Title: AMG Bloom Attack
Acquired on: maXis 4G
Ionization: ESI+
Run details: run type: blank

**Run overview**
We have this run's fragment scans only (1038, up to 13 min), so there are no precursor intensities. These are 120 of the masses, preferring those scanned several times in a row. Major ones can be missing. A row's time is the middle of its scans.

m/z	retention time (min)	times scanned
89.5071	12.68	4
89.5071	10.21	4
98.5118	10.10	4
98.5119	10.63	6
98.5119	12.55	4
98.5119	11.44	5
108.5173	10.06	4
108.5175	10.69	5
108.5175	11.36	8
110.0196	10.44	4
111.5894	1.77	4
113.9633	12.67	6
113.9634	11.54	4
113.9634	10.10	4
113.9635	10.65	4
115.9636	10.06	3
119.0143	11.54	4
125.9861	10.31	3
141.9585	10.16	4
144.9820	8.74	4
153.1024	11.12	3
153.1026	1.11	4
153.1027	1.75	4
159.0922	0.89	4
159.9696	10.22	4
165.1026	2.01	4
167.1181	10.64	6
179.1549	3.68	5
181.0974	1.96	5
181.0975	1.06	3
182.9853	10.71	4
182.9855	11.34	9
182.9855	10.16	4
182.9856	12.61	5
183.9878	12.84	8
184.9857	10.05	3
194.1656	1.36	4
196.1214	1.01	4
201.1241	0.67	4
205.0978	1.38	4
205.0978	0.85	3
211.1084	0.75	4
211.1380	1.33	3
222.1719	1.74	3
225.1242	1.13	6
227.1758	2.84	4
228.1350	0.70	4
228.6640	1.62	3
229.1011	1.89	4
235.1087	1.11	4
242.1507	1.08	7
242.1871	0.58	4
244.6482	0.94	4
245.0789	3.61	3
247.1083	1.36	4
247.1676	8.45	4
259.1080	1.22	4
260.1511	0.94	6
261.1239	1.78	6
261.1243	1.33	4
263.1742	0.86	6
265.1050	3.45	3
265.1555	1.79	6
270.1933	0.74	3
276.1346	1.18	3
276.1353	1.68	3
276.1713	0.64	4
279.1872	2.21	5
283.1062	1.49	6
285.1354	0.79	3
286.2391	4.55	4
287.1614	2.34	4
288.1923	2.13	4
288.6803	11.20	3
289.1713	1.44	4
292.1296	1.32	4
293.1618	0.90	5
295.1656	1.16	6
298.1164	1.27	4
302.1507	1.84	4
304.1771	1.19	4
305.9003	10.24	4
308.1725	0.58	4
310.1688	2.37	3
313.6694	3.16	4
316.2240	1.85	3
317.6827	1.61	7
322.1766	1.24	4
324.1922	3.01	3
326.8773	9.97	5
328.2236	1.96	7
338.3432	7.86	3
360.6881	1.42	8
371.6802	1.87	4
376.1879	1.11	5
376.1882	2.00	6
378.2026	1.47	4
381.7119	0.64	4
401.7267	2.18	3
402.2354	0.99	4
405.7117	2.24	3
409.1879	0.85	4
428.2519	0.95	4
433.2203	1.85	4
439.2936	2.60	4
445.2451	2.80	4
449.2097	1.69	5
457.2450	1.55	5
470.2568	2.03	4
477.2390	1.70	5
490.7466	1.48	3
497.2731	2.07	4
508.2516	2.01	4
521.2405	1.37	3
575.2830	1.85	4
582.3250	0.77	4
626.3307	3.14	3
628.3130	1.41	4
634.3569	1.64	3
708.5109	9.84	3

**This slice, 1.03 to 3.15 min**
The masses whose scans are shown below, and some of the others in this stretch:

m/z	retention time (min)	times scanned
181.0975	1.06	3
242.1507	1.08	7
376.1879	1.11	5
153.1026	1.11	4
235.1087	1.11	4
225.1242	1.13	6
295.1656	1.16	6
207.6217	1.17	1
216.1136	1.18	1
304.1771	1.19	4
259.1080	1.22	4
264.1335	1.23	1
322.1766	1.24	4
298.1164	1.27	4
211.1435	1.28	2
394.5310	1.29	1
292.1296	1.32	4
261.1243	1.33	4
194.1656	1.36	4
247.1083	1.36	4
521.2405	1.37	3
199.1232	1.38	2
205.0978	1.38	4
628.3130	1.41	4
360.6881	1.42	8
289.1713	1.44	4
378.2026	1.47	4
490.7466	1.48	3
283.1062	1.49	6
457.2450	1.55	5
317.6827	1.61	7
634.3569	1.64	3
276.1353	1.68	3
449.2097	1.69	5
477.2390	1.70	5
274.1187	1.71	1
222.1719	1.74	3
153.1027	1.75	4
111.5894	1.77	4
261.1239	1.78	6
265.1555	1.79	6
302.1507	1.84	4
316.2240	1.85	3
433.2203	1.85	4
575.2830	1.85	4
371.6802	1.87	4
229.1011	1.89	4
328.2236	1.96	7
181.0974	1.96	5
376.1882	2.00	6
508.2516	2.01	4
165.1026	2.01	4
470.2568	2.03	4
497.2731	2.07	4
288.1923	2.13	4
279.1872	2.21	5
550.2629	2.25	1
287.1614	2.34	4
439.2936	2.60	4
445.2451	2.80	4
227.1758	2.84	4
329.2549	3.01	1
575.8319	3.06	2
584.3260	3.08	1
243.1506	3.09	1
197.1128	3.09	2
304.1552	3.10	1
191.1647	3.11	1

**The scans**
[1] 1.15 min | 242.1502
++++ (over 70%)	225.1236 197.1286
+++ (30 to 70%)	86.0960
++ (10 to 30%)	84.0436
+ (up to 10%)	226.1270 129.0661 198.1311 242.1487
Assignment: Peaks explained: 225.1236 C11H17N2O3+, 197.1286 C10H17N2O2+. Tentatively CC(C)CC1NC(=O)C(CCC(N)=O)NC1=O or a related isomer (C11H19N3O3, [M+H]+). Likely class: Carboxylic acids and derivatives.

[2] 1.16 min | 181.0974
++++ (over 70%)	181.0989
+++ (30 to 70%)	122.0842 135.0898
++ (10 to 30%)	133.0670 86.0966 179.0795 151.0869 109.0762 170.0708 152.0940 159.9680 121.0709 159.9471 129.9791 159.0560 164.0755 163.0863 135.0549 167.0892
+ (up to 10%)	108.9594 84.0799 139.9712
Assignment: Assigned ions: 151.0869 C8H11N2O+, 109.0762 C6H9N2+. Ion formula C9H13N2O2+; adduct and structure open.

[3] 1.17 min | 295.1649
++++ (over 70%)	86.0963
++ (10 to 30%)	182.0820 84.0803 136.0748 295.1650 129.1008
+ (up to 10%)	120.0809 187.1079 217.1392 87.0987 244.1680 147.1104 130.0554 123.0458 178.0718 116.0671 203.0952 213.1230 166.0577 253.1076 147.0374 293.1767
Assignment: Fragments: 182.0820 C9H12NO3+, 136.0748 C8H10NO+, 129.1008 C6H13N2O+, 120.0809 C8H10N+, 86.0963 C5H12N+, 84.0803 C5H10N+. C15H23N2O4+; most likely C15H22N2O4 as [M+H]+. No structure assigned. Likely class: Carboxylic acids and derivatives.
Ranked candidates for C15H22N2O4 [M+H]+: H-Leu-Tyr-OH, CC(C)CC(N)C(=O)NC(Cc1ccc(O)cc1)C(=O)O 18%; Ile-Tyr, CCC(C)C(N)C(=O)NC(Cc1ccc(O)cc1)C(=O)O 12%; none of these 70%

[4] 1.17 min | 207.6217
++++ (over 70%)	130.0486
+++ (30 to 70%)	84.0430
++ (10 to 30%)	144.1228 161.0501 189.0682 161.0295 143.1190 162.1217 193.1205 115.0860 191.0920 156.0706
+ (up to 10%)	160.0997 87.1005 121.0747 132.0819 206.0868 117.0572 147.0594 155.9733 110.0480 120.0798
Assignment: Unassigned.

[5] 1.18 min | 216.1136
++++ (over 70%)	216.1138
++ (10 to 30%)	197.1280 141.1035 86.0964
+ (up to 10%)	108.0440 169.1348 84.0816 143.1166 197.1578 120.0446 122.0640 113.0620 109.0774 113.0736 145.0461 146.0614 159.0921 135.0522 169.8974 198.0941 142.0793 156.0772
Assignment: Small ions: 141.1035 C7H13N2O+, 109.0774 C6H9N2+, 86.0964 C5H12N+, 84.0816 C5H10N+.

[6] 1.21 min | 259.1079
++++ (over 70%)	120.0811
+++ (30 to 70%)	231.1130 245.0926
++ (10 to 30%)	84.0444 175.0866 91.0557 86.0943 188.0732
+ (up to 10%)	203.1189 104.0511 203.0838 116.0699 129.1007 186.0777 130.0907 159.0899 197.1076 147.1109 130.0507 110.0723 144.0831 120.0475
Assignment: Ion formula probably C14H15N2O3+.

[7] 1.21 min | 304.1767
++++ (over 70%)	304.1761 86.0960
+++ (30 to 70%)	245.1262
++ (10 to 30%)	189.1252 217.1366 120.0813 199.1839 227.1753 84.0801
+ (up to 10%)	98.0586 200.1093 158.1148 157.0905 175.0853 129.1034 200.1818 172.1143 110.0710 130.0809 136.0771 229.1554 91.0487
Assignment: C15H22N5O2+; most likely C15H21N5O2 as [M+H]+. No structure assigned.
Ranked candidates for C15H21N5O2 [M+H]+: N=C(N)NCCCC1NC(=O)C(Cc2ccccc2)NC1=O 41%; none of these 59%

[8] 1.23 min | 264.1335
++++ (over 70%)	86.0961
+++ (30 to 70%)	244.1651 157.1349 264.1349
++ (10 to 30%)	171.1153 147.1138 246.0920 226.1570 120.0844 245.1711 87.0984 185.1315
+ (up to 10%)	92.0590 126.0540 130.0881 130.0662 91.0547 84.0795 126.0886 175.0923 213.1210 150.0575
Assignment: C11H19N3NaO3+; most likely C11H19N3O3 as [M+Na]+. No structure assigned. Likely class: Carboxylic acids and derivatives. This ion alone may not settle the call.

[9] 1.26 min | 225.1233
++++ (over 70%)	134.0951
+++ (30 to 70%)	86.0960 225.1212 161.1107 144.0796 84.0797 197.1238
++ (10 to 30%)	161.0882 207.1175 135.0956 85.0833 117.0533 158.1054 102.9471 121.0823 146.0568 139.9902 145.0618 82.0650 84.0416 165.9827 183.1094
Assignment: Comes out with scan 1, and the two masses fit one molecule, C11H19N3O3, as [M+H]+ there and [M+H-NH3]+ here. That would make the ion C11H17N2O3+.

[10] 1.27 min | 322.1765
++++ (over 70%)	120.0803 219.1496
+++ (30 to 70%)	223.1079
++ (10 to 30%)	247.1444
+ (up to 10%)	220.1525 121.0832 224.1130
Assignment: [M+H]+ of C16H23N3O4; probably Val-Phe-Gly, CC(C)C(N)C(=O)NC(Cc1ccccc1)C(=O)NCC(=O)O or a near isomer. Likely class: Polypeptides.

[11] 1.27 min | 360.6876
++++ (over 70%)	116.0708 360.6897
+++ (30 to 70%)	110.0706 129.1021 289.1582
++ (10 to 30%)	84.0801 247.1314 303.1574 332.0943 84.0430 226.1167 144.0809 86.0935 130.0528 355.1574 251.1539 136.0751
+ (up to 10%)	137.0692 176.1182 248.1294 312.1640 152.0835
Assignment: Small ions: 144.0809 C10H10N+, 116.0708 C5H10NO2+, 84.0801 C5H10N+.

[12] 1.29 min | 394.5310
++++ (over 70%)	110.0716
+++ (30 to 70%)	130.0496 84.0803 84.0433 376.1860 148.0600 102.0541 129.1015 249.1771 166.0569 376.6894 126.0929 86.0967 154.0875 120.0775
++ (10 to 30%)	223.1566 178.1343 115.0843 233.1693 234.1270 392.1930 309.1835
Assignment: Small ions: 154.0875 C8H12NO2+, 126.0929 C7H12NO+, 102.0541 C4H8NO2+, 86.0967 C5H12N+, 84.0803 C5H10N+.

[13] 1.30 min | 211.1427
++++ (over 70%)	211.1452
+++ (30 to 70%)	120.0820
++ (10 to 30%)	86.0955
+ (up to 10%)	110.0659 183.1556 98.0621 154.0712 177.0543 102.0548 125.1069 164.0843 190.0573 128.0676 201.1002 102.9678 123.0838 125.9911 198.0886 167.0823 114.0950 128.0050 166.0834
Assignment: Tentatively Cyclo(proline-leucine), CC(C)CC1NC(=O)C2CCCN2C1=O or a related isomer (C11H18N2O2, [M+H]+). A better scan would help confirm this.

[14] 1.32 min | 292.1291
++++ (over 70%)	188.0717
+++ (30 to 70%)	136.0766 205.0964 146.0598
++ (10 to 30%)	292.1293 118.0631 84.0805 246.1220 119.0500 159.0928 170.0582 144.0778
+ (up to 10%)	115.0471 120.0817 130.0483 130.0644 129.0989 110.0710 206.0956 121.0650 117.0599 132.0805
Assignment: [M+H]+ of C14H17N3O4; probably NC(CO)C(=O)NC(Cc1c[nH]c2ccccc12)C(=O)O or a near isomer. Likely class: Carboxylic acids and derivatives.

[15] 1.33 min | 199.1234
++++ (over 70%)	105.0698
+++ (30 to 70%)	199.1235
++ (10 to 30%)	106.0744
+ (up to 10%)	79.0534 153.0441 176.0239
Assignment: Ion formula C13H15N2+; adduct and structure open. A better scan would help confirm this.
Ranked candidates: 1-[(3-methylphenyl)methyl]pyridin-1-ium-2-amine, Cc1cccc(C[n+]2ccccc2N)c1 as [M]+ 40%; 1-[(3-methylphenyl)methyl]pyridin-4-imine, Cc1cccc(Cn2ccc(=N)cc2)c1 as [M+H]+ 11%; 1-[(2-methylphenyl)methyl]pyridin-4-imine, Cc1ccccc1Cn1ccc(=N)cc1 as [M+H]+ 7%; none of these 42%

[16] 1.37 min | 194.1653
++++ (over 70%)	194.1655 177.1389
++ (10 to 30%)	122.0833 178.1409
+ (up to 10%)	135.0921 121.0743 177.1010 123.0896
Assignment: C11H20N3+; most likely C11H19N3 as [M+H]+. No structure assigned. A better scan would help confirm this.

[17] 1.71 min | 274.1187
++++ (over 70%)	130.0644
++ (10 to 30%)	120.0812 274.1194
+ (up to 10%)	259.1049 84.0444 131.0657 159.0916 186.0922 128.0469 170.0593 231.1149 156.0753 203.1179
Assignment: Fragment formulas: 159.0916 C10H11N2+, 130.0644 C9H8N+, 120.0812 C8H10N+, 84.0444 C4H6NO+. C14H16N3O3+; most likely C14H15N3O3 as [M+H]+. No structure assigned.

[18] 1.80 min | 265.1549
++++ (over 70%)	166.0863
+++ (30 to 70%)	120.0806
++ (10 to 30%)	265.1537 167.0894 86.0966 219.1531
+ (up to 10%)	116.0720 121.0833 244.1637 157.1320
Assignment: Assigned ions: 166.0863 C9H12NO2+, 120.0806 C8H10N+, 86.0966 C5H12N+. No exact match. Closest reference: Glycyl-L-phenylalanine, NCC(=O)NC(Cc1ccccc1)C(=O)O ([M+H]+ 223.1077), shifted by +42.0470 (+C3H6). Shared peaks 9, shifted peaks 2. Likely C14H20N2O3, observed as [M+H]+. The link is tentative.

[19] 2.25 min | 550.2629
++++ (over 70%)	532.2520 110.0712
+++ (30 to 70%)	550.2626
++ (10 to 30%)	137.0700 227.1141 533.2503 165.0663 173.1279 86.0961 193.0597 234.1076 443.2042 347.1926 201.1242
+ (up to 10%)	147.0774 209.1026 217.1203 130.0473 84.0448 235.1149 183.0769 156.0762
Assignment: Assigned ions: 532.2520 C28H31FN7O3+, 137.0700 C7H9N2O+. Ion C28H33FN7O4+; neutral C28H32FN7O4, RDBE 16; structure open.

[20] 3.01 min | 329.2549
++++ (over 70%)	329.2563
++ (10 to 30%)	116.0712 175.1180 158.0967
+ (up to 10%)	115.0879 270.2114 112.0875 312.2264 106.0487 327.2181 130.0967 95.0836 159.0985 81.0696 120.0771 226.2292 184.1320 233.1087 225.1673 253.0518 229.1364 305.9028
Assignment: Peaks explained: 312.2264 C16H30N3O3+, 175.1180 C6H15N4O2+, 158.0967 C11H12N+, 116.0712 C5H10NO2+, 115.0879 C5H11N2O+, 112.0875 C5H10N3+. C16H33N4O3+; most likely C16H32N4O3 as [M+H]+. No structure assigned. Likely class: Carboxylic acids and derivatives.
Ranked candidates for C16H32N4O3 [M+H]+: C10:0 N-Acyl Arginine, CCCCCCCCCC(=O)NC(CCCNC(=N)N)C(=O)O (in silico) 13%; none of these 87%

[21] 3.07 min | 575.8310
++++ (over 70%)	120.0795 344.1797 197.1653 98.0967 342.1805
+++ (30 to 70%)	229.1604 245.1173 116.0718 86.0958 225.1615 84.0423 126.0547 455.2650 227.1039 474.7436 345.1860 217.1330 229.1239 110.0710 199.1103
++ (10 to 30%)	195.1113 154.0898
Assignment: Small ions: 116.0718 C5H10NO2+, 98.0967 C6H12N+, 86.0958 C5H12N+.

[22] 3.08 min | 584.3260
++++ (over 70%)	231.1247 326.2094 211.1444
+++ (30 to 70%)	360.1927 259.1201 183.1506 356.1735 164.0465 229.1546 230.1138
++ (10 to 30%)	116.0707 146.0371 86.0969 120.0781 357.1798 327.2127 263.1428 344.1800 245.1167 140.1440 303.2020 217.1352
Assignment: Tentative formulas, best first: C34H47KN3O3+, score 0.49. Small ions: 140.1440 C9H18N+, 116.0707 C5H10NO2+, 86.0969 C5H12N+.

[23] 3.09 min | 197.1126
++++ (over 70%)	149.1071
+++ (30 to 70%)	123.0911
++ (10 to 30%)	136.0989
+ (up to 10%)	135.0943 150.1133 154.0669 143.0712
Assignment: Tentative formulas, best first: C10H17N2S+, score 0.12.

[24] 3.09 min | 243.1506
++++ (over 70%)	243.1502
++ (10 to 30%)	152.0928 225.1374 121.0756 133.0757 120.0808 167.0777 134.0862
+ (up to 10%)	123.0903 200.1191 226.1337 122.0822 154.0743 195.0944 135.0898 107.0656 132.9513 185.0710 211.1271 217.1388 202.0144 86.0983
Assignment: C15H19N2O+; most likely C15H18N2O as [M+H]+. No structure assigned. A better scan would help confirm this.

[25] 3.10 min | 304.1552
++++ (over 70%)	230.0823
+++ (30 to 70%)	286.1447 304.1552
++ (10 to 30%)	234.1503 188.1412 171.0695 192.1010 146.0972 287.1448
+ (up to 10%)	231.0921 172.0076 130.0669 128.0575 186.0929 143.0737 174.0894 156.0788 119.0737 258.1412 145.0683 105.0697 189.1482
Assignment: C17H22NO4+; most likely C17H21NO4 as [M+H]+. No structure assigned.

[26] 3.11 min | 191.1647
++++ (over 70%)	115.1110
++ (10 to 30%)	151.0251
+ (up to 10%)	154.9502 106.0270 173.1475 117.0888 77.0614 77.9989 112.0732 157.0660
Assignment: C10H23O3+; most likely C10H22O3 as [M+H]+. No structure assigned. A better scan would help confirm this.

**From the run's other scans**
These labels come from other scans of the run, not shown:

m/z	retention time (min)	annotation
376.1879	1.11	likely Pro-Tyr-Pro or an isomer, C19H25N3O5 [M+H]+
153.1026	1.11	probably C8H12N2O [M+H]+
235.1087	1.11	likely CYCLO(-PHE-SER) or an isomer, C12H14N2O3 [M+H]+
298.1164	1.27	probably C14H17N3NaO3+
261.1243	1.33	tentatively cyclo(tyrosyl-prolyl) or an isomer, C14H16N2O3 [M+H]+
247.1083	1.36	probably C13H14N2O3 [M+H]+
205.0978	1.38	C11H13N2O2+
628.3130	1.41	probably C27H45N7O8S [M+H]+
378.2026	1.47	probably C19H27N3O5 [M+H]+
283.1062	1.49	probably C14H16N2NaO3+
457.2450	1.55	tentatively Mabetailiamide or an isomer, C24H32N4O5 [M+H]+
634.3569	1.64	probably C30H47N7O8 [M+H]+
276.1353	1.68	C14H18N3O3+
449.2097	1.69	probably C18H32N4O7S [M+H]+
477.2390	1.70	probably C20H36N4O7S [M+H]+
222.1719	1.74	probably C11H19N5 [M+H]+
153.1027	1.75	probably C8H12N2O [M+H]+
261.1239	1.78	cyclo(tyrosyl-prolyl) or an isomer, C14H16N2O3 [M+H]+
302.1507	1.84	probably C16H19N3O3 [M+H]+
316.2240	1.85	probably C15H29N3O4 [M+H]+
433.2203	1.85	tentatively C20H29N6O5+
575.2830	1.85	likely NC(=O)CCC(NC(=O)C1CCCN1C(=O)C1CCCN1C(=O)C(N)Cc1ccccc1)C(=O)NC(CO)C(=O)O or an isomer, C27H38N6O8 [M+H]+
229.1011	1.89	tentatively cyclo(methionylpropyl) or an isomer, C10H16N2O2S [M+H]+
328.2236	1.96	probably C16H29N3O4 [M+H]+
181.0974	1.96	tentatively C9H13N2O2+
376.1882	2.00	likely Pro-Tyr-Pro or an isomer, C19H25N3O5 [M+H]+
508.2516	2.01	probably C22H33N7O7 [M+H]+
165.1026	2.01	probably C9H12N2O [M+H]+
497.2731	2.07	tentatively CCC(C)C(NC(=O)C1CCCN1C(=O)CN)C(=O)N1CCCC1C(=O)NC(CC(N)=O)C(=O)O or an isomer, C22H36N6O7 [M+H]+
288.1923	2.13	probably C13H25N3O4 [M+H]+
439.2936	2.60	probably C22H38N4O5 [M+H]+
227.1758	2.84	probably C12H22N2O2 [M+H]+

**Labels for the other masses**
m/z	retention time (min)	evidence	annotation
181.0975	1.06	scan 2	probably C9H13N2O2+
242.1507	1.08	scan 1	tentatively CC(C)CC1NC(=O)C(CCC(N)=O)NC1=O or an isomer, C11H19N3O3 [M+H]+
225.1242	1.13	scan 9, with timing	probably [M+H-NH3]+ of the molecule that gives 242.1507 (tentatively CC(C)CC1NC(=O)C(CCC(N)=O)NC1=O or an isomer)
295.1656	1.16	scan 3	probably C15H22N2O4 [M+H]+
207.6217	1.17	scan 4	unknown
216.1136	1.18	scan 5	unknown
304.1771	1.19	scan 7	probably C15H21N5O2 [M+H]+
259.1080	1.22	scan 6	tentatively C14H15N2O3+
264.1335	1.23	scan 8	probably C11H19N3O3 [M+Na]+
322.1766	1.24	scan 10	likely Val-Phe-Gly or an isomer, C16H23N3O4 [M+H]+
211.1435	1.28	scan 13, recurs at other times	tentatively Cyclo(proline-leucine) or an isomer, C11H18N2O2 [M+H]+ (perhaps background, or a peak's tail)
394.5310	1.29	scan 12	unknown
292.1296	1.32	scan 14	likely NC(CO)C(=O)NC(Cc1c[nH]c2ccccc12)C(=O)O or an isomer, C14H17N3O4 [M+H]+
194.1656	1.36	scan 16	probably C11H19N3 [M+H]+
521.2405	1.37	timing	probably [2M+H]+ of the molecule that gives 261.1243 (tentatively cyclo(tyrosyl-prolyl) or an isomer)
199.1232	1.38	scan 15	probably C13H15N2+
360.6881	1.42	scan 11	unknown
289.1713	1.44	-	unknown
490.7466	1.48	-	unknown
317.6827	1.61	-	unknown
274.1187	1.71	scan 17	probably C14H15N3O3 [M+H]+
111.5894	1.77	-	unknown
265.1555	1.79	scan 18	probably C14H20N2O3 [M+H]+
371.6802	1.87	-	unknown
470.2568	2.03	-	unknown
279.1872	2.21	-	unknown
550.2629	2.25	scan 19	C28H33FN7O4+
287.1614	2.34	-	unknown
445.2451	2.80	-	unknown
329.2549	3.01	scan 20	probably C16H32N4O3 [M+H]+
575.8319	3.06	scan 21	unknown
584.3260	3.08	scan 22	unknown
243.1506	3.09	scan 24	probably C15H18N2O [M+H]+
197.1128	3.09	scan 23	unknown
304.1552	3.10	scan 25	probably C17H21NO4 [M+H]+
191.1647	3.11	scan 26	probably C10H22O3 [M+H]+

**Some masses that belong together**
- At 1.08 min, 2 masses probably come from one molecule, tentatively CC(C)CC1NC(=O)C(CCC(N)=O)NC1=O or an isomer (C11H19N3O3): 242.1507 [M+H]+ and 225.1242 [M+H-NH3]+.
- At 1.33 min, 2 masses probably come from one molecule, tentatively cyclo(tyrosyl-prolyl) or an isomer (C14H16N2O3): 261.1243 [M+H]+ and 521.2405 [2M+H]+.